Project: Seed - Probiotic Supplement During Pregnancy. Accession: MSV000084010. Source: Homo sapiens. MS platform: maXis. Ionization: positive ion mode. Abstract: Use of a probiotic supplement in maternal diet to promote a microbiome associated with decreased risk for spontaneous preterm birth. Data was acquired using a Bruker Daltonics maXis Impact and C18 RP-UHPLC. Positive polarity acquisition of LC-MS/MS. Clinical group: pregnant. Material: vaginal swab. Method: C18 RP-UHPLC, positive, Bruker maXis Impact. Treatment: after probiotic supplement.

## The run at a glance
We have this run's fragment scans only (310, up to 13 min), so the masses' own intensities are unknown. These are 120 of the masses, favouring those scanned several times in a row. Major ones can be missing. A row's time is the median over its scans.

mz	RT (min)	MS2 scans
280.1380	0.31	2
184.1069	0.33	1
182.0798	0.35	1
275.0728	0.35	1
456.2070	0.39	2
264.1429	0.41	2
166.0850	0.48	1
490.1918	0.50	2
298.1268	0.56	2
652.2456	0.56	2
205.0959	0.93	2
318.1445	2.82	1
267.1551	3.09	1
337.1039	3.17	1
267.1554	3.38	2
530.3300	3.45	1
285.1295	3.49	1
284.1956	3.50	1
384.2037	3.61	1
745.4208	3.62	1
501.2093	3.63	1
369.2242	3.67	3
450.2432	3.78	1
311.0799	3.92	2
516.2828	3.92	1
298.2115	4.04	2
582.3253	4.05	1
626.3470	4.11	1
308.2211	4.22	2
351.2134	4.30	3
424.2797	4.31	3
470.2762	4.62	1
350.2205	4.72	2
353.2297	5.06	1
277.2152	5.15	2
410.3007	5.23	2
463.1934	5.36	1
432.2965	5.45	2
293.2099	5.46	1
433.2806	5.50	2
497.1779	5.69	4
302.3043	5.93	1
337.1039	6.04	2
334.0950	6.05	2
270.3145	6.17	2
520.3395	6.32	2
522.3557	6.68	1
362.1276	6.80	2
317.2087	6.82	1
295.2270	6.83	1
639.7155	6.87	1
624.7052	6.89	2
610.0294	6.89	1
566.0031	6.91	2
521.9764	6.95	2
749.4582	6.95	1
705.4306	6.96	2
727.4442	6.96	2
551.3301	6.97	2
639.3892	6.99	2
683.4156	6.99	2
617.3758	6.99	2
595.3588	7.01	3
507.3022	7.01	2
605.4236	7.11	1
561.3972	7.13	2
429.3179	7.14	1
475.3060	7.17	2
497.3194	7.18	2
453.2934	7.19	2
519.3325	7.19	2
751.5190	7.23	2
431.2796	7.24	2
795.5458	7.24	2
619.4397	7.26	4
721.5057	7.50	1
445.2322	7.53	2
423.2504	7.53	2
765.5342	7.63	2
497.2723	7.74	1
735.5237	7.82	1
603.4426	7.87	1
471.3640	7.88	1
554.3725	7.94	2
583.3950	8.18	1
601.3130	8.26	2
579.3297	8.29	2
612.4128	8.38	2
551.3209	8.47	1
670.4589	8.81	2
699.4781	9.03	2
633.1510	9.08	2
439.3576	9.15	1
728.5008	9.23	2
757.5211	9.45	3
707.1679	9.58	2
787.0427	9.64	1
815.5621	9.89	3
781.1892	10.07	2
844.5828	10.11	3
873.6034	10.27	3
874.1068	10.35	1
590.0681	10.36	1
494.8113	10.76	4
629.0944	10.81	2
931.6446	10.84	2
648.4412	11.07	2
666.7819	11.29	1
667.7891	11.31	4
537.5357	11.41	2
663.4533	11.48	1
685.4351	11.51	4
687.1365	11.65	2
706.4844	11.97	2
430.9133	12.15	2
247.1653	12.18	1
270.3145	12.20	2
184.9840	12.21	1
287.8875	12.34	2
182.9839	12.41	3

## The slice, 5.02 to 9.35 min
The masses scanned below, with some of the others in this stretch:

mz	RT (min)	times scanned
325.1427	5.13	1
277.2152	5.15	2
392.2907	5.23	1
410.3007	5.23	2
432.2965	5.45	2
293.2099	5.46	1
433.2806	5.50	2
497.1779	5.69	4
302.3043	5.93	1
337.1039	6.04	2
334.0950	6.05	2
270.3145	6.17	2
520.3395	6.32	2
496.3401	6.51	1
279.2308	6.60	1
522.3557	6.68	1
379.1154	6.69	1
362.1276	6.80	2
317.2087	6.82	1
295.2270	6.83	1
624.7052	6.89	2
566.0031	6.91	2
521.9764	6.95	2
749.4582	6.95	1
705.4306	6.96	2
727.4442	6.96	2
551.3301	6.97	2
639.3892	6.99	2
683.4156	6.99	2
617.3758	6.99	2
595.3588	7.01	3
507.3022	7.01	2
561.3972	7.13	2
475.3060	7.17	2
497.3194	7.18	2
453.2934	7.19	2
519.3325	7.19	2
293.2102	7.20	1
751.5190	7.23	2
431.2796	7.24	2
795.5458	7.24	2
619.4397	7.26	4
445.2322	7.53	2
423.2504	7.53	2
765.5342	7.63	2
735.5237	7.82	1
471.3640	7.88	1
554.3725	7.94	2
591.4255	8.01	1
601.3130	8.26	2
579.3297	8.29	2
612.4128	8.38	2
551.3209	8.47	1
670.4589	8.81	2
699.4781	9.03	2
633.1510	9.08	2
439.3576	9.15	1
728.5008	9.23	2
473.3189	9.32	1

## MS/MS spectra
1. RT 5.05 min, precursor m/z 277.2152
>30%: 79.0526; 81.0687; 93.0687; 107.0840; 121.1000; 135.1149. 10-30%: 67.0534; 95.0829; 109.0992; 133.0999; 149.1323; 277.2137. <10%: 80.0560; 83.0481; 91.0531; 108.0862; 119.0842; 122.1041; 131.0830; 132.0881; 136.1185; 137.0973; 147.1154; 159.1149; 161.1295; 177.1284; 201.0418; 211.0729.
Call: The ion is C18H29O2+. Confidence 1.00.
Peak assignments:
- 67.0534 = C5H7+
- 79.0526 = C6H7+
- 81.0687 = C6H9+
- 91.0531 = C7H7+
- 93.0687 = C7H9+
- 95.0829 = C7H11+
- 107.0840 = C8H11+
- 109.0992 = C8H13+
- 119.0842 = C9H11+
- 121.1000 = C9H13+
- 131.0830 = C10H11+
- 133.0999 = C10H13+
- 135.1149 = C10H15+
- 147.1154 = C11H15+
- 149.1323 = C11H17+
- 159.1149 = C12H15+
- 277.2137 = C18H29O2+ (precursor)

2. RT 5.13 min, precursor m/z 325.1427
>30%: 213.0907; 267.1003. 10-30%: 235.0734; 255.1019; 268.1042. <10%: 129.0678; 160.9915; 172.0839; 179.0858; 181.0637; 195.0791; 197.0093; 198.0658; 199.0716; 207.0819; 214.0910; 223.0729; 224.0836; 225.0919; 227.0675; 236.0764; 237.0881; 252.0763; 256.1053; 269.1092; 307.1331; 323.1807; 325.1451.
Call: Ion C20H21O4+, likely [M+H]+ of C20H20O4; structure open. Confidence 0.81.
Peak assignments:
- 181.0637 = C13H9O+
- 213.0907 = C14H13O2+
- 227.0675 = C14H11O3+
- 235.0734 = C16H11O2+
- 255.1019 = C16H15O3+
- 267.1003 = C17H15O3+

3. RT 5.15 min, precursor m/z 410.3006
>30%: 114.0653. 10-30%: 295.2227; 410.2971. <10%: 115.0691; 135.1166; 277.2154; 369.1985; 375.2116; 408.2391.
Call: By mass alone: 135.1166 C10H15+. Ranked ion formulas (unconfirmed): C22H40N3O4+ 0.24. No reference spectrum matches.

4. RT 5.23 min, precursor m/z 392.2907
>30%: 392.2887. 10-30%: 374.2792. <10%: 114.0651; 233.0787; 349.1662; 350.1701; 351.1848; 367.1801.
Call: The ion is C22H38N3O3+. This scan alone may not settle the call.

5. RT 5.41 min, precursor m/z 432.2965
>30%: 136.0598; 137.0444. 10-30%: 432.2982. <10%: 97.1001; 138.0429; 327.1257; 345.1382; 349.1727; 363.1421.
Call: Ion C23H38N5O3+, likely [M+H]+ of C23H37N5O3; structure open. Confidence 0.93.
Peak assignments:
- 97.1001 = C7H13+
- 136.0598 = C5H6N5+
- 137.0444 = C5H5N4O+
Ranked candidates for C23H37N5O3 [M+H]+:
- O=C(O)CCCCCCCCCCCCCCCCC(=O)Nc1ncnc2nc[nH]c12 (in silico) (13%)
- 9-(6-aminopurin-9-yl)-8-oxooctadecanoic acid, CCCCCCCCCC(C(=O)CCCCCCC(=O)O)n1cnc2c(N)ncnc21 (5%)
- 10-(6-aminopurin-9-yl)-8-oxooctadecanoic acid, CCCCCCCCC(CC(=O)CCCCCCC(=O)O)n1cnc2c(N)ncnc21 (3%)
- something else (79%)

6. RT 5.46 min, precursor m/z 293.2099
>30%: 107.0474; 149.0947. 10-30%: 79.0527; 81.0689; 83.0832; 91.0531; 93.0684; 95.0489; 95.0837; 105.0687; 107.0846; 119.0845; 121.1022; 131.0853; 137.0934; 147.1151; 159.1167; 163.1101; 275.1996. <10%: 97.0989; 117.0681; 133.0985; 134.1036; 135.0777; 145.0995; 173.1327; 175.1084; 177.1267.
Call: Tentative: FA 18:3;O2 (C18H30O4, [M+H-H2O]+). The places of the oxygens and of any double bond are not determined. Belongs to fatty acid.
Peak assignments:
- 79.0527 = C6H7+
- 81.0689 = C6H9+
- 83.0832 = C6H11+
- 91.0531 = C7H7+
- 93.0684 = C7H9+
- 95.0489 = C6H7O+
- 95.0837 = C7H11+
- 97.0989 = C7H13+
- 105.0687 = C8H9+
- 107.0474 = C7H7O+
- 107.0846 = C8H11+
- 117.0681 = C9H9+
- 119.0845 = C9H11+
- 131.0853 = C10H11+
- 133.0985 = C10H13+
- 135.0777 = C9H11O+
- 137.0934 = C9H13O+
- 145.0995 = C11H13+
- 147.1151 = C11H15+
- 149.0947 = C10H13O+
- 159.1167 = C12H15+
- 163.1101 = C11H15O+
- 173.1327 = C13H17+
- 275.1996 = C18H27O2+

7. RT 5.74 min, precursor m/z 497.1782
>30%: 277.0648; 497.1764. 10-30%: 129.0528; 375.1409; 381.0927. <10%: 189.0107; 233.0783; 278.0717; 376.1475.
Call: Ion C25H30NaO9+, likely [M+Na]+ of C25H30O9; structure open. Confidence 0.88.
Peak assignments:
- 381.0927 = C19H18NaO7+
- 497.1764 = C25H30NaO9+ (precursor)

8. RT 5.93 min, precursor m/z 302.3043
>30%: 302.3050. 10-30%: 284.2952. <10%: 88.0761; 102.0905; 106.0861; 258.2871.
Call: The ion is C18H40NO2+. Confidence 1.00.
Peak assignments:
- 88.0761 = C4H10NO+
- 102.0905 = C5H12NO+
- 106.0861 = C4H12NO2+
- 284.2952 = C18H38NO+
- 302.3050 = C18H40NO2+ (precursor)

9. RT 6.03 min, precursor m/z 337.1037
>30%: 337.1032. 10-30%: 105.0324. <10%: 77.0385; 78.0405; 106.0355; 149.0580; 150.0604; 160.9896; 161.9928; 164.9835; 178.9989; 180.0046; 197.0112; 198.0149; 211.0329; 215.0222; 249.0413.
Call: [M+Na]+ of C18H18O5, probably Diethylene glycol dibenzoate, O=C(OCCOCCOC(=O)c1ccccc1)c1ccccc1.

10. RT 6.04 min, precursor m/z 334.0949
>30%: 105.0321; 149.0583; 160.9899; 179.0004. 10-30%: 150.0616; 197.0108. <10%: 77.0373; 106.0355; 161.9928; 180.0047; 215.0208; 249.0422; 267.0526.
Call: Ranked ion formulas (unconfirmed): C10H22Cl2N3O5+ 0.15. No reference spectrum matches.

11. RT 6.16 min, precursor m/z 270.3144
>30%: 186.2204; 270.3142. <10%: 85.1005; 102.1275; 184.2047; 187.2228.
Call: The ion is C18H40N+. Confidence 1.00. Likely class: Organonitrogen compounds.
Peak assignments:
- 102.1275 = C6H16N+
- 184.2047 = C12H26N+
- 186.2204 = C12H28N+
- 270.3142 = C18H40N+ (precursor)

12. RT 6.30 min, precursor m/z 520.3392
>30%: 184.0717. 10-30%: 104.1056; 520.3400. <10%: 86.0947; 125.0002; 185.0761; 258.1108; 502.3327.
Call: Lipid: LPC 18:2 (C26H50NO7P, [M+H]+). Double-bond position and branching are not determined.
Peak assignments:
- 104.1056 = C5H14NO+
- 520.3400 = C26H51NO7P+ (precursor)

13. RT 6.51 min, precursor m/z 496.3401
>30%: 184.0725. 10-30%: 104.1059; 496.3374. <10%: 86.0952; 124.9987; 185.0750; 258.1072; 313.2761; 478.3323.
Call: lysophosphatidylcholine; LPC 16:0; C24H50NO7P; [M+H]+. Branching and the place of the chain on the backbone are not determined.
Peak assignments:
- 86.0952 = C5H12N+
- 104.1059 = C5H14NO+
- 124.9987 = C2H6O4P+
- 496.3374 = C24H51NO7P+ (precursor)

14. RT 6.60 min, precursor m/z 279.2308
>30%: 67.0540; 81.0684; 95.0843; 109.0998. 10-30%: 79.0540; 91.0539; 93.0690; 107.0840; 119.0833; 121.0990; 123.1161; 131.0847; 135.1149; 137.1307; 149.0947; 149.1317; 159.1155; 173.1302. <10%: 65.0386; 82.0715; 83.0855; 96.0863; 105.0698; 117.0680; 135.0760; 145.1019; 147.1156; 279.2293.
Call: The ion is C18H31O2+. Confidence 1.00. Likely class: Fatty Acyls.
Peak assignments:
- 65.0386 = C5H5+
- 67.0540 = C5H7+
- 79.0540 = C6H7+
- 81.0684 = C6H9+
- 83.0855 = C6H11+
- 91.0539 = C7H7+
- 93.0690 = C7H9+
- 95.0843 = C7H11+
- 105.0698 = C8H9+
- 107.0840 = C8H11+
- 109.0998 = C8H13+
- 117.0680 = C9H9+
- 119.0833 = C9H11+
- 121.0990 = C9H13+
- 123.1161 = C9H15+
- 131.0847 = C10H11+
- 135.1149 = C10H15+
- 137.1307 = C10H17+
- 147.1156 = C11H15+
- 149.0947 = C10H13O+
- 149.1317 = C11H17+
- 279.2293 = C18H31O2+ (precursor)

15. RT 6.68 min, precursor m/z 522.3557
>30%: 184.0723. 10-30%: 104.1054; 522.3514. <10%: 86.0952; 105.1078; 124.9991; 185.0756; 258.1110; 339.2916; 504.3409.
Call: [M+H]+ of LPC 18:1, C26H52NO7P (rule-based lipid annotation). Double-bond position and branching are not determined.
Peak assignments:
- 86.0952 = C5H12N+
- 104.1054 = C5H14NO+
- 124.9991 = C2H6O4P+
- 522.3514 = C26H53NO7P+ (precursor)

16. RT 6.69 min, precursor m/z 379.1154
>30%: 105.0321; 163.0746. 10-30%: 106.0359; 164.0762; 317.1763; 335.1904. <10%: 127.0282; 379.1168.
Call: Ion C20H20NaO6+, likely [M+Na]+ of C20H20O6; structure open. Confidence 0.79. Likely class: Benzene and substituted derivatives.
Peak assignments:
- 105.0321 = C7H5O+
- 163.0746 = C10H11O2+
Ranked candidates for C20H20O6 [M+Na]+:
- CC(COC(=O)C(C)OC(=O)c1ccccc1)OC(=O)c1ccccc1 (in silico) (6%)
- CC(COC(=O)c1ccccc1)OC(=O)C(C)OC(=O)c1ccccc1 (in silico) (4%)
- something else (90%)

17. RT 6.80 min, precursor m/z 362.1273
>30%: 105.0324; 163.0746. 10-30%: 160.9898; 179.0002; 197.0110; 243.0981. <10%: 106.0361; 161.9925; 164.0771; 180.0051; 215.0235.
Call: Ranked ion formulas (unconfirmed): C18H21ClN3O3+ 0.10. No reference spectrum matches.

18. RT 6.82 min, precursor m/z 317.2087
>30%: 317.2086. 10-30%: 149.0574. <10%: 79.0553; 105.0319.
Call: A weak lead: FA 18:3;O, C18H30O3, [M+Na]+. Another ion of the same compound would help confirm this. Confidence 0.66.
Peak assignments:
- 79.0553 = C6H7+
- 317.2086 = C18H30NaO3+ (precursor)

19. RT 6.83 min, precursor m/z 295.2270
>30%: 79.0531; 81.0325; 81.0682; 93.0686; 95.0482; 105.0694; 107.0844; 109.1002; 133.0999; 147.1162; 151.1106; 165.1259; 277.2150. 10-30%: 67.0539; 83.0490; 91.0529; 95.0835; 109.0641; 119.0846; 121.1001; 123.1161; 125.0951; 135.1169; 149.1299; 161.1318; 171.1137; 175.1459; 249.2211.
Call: Comes out with scan 18, and together they fit one molecule, C18H30O3, as [M+Na]+ there and [M+H]+ here. Probably FA 18:3;O, C18H30O3, as [M+H]+. Confidence 0.70.
Peak assignments:
- 67.0539 = C5H7+
- 79.0531 = C6H7+
- 81.0325 = C5H5O+
- 81.0682 = C6H9+
- 83.0490 = C5H7O+
- 91.0529 = C7H7+
- 93.0686 = C7H9+
- 95.0482 = C6H7O+
- 95.0835 = C7H11+
- 105.0694 = C8H9+
- 107.0844 = C8H11+
- 109.0641 = C7H9O+
- 109.1002 = C8H13+
- 119.0846 = C9H11+
- 121.1001 = C9H13+
- 123.1161 = C9H15+
- 125.0951 = C8H13O+
- 133.0999 = C10H13+
- 135.1169 = C10H15+
- 147.1162 = C11H15+
- 149.1299 = C11H17+
- 151.1106 = C10H15O+
- 161.1318 = C12H17+
- 165.1259 = C11H17O+
- 175.1459 = C13H19+
- 249.2211 = C17H29O+
- 277.2150 = C18H29O2+

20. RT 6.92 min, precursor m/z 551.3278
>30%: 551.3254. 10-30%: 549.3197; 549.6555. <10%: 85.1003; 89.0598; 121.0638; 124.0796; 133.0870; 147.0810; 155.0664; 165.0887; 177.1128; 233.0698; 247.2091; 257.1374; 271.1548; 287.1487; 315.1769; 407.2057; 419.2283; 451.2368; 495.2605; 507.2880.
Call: Neutral losses: C4H8 to 495.2605. By mass alone: 89.0598 C4H9O2+, 85.1003 C6H13+. Often a marker: 89.0598 (polyethylene glycol unit); isomers are possible. Formula: undetermined. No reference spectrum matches.

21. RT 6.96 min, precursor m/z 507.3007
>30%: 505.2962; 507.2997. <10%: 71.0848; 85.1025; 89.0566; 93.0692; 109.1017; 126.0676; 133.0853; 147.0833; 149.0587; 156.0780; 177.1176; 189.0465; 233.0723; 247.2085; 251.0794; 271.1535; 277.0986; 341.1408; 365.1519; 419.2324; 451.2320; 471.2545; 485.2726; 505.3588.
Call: Neutral losses: C4H8 to 451.2320. By mass alone: 109.1017 C8H13+, 71.0848 C5H11+. Formula: undetermined. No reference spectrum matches.

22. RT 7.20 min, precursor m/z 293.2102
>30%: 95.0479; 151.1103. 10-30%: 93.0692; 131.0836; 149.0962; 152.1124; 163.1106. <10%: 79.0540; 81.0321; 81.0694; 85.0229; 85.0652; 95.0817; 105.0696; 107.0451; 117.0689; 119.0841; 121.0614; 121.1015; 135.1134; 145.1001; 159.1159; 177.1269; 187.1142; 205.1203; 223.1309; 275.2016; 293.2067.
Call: The ion is C18H29O3+. Confidence 1.00.
Peak assignments:
- 79.0540 = C6H7+
- 81.0694 = C6H9+
- 93.0692 = C7H9+
- 95.0479 = C6H7O+
- 105.0696 = C8H9+
- 117.0689 = C9H9+
- 119.0841 = C9H11+
- 121.1015 = C9H13+
- 131.0836 = C10H11+
- 145.1001 = C11H13+
- 149.0962 = C10H13O+
- 151.1103 = C10H15O+
- 163.1106 = C11H15O+
- 177.1269 = C12H17O+
- 205.1203 = C13H17O2+
- 223.1309 = C13H19O3+
- 293.2067 = C18H29O3+ (precursor)

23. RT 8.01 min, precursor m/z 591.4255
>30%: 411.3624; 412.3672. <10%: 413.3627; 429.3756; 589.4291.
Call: Ion C35H59O7+, likely [M+H]+ of C35H58O7; structure open. Confidence 0.95.
Peak assignments:
- 411.3624 = C29H47O+
- 413.3627 = C25H49O4+
Ranked candidates for C35H58O7 [M+H]+:
- CCC(CCC(C)C1CCC2C3C(=O)C=C4CC(OC5OC(CO)C(O)C(O)C5O)CCC4(C)C3CCC12C)C(C)C (47%)
- something else (53%)

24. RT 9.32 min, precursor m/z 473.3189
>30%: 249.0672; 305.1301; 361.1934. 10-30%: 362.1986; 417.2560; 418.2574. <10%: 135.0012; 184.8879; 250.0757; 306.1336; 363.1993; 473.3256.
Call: Ion C29H46O3P+, likely [M+H]+ of C29H45O3P; structure open. Confidence 0.94.
Peak assignments:
- 305.1301 = C17H22O3P+
- 361.1934 = C21H30O3P+
- 417.2560 = C25H38O3P+
Ranked candidates for C29H45O3P [M+H]+:
- CC(C)(C)c1ccc(OP(C)(=O)Oc2ccc(C(C)(C)C)cc2C(C)(C)C)c(C(C)(C)C)c1 (25%)
- bis(2,4-ditert-butylphenyl) methyl phosphite, COP(Oc1ccc(C(C)(C)C)cc1C(C)(C)C)Oc1ccc(C(C)(C)C)cc1C(C)(C)C (14%)
- Cc1cc(C(C)(C)C)c(OP(O)Oc2ccc(C(C)(C)C)cc2C(C)(C)C)c(C(C)(C)C)c1 (11%)
- something else (50%)

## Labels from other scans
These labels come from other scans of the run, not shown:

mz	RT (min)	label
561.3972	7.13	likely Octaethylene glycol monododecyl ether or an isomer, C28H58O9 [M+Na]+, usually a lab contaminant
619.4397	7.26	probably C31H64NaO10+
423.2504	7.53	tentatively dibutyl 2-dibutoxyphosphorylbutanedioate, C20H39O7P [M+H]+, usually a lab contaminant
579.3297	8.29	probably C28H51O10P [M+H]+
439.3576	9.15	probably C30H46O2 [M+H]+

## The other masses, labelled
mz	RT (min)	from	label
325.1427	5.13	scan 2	probably C20H20O4 [M+H]+
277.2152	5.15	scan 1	C18H29O2+
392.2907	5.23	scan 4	probably C22H38N3O3+
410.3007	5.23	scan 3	unlabelled
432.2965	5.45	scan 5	probably C23H37N5O3 [M+H]+
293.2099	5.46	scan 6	tentatively FA 18:3;O2 or an isomer, C18H30O4 [M+H-H2O]+
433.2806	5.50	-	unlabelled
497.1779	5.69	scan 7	probably C25H30O9 [M+Na]+
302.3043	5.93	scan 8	C18H40NO2+
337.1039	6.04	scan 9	likely Diethylene glycol dibenzoate, C18H18O5 [M+Na]+, usually a lab contaminant
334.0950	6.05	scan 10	unlabelled
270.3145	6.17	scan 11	C18H40N+
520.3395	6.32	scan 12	LPC 18:2, C26H50NO7P [M+H]+
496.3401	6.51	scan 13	LPC 16:0, C24H50NO7P [M+H]+
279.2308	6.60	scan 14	C18H31O2+
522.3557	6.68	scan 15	LPC 18:1, C26H52NO7P [M+H]+
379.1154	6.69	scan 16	probably C20H20O6 [M+Na]+
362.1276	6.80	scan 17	unlabelled
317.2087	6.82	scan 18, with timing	probably [M+Na]+ of the molecule that gives 295.2270 (likely FA 18:3;O)
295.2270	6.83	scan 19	likely FA 18:3;O, C18H30O3 [M+H]+
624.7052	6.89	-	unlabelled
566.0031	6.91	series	likely a PEG-type polymer or detergent, in a series 44.026 Da apart in neutral mass
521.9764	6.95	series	likely a PEG-type polymer or detergent, in a series 44.026 Da apart in neutral mass
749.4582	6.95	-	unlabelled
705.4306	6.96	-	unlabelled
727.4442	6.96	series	likely a PEG-type polymer or detergent, in a series 44.026 Da apart in neutral mass
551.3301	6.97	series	likely a PEG-type polymer or detergent, in a series 44.026 Da apart in neutral mass
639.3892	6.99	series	likely a PEG-type polymer or detergent, in a series 44.026 Da apart in neutral mass
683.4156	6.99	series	likely a PEG-type polymer or detergent, in a series 44.026 Da apart in neutral mass
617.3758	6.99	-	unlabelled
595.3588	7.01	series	likely a PEG-type polymer or detergent, in a series 44.026 Da apart in neutral mass
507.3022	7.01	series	likely a PEG-type polymer or detergent, in a series 44.026 Da apart in neutral mass
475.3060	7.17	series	likely a PEG-type polymer or detergent, in a series 44.026 Da apart in neutral mass
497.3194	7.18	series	likely a PEG-type polymer or detergent, in a series 44.026 Da apart in neutral mass
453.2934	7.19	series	likely a PEG-type polymer or detergent, in a series 44.026 Da apart in neutral mass
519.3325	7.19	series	likely a PEG-type polymer or detergent, in a series 44.026 Da apart in neutral mass
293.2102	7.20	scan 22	C18H29O3+
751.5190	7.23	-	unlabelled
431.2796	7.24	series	likely a PEG-type polymer or detergent, in a series 44.026 Da apart in neutral mass
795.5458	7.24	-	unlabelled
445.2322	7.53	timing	probably [M+Na]+ of the molecule that gives 423.2504 (tentatively dibutyl 2-dibutoxyphosphorylbutanedioate), usually a lab contaminant
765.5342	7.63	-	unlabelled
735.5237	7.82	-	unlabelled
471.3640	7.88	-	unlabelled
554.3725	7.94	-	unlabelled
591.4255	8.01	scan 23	probably C35H58O7 [M+H]+
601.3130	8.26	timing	probably [M+Na]+ of the molecule that gives 579.3297 (C28H51O10P)
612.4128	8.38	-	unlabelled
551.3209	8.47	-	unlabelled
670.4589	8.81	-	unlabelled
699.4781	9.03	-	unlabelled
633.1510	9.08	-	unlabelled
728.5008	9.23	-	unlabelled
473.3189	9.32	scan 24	probably C29H45O3P [M+H]+

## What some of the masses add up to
- At 6.83 min, 2 masses probably come from one molecule, likely FA 18:3;O (C18H30O3): 295.2270 [M+H]+ and 317.2087 [M+Na]+.
- At 7.53 min, 2 masses probably come from one molecule, tentatively dibutyl 2-dibutoxyphosphorylbutanedioate (C20H39O7P), usually a lab contaminant: 423.2504 [M+H]+ and 445.2322 [M+Na]+.
- At 8.29 min, 2 masses probably come from one molecule, C28H51O10P: 579.3297 [M+H]+ and 601.3130 [M+Na]+.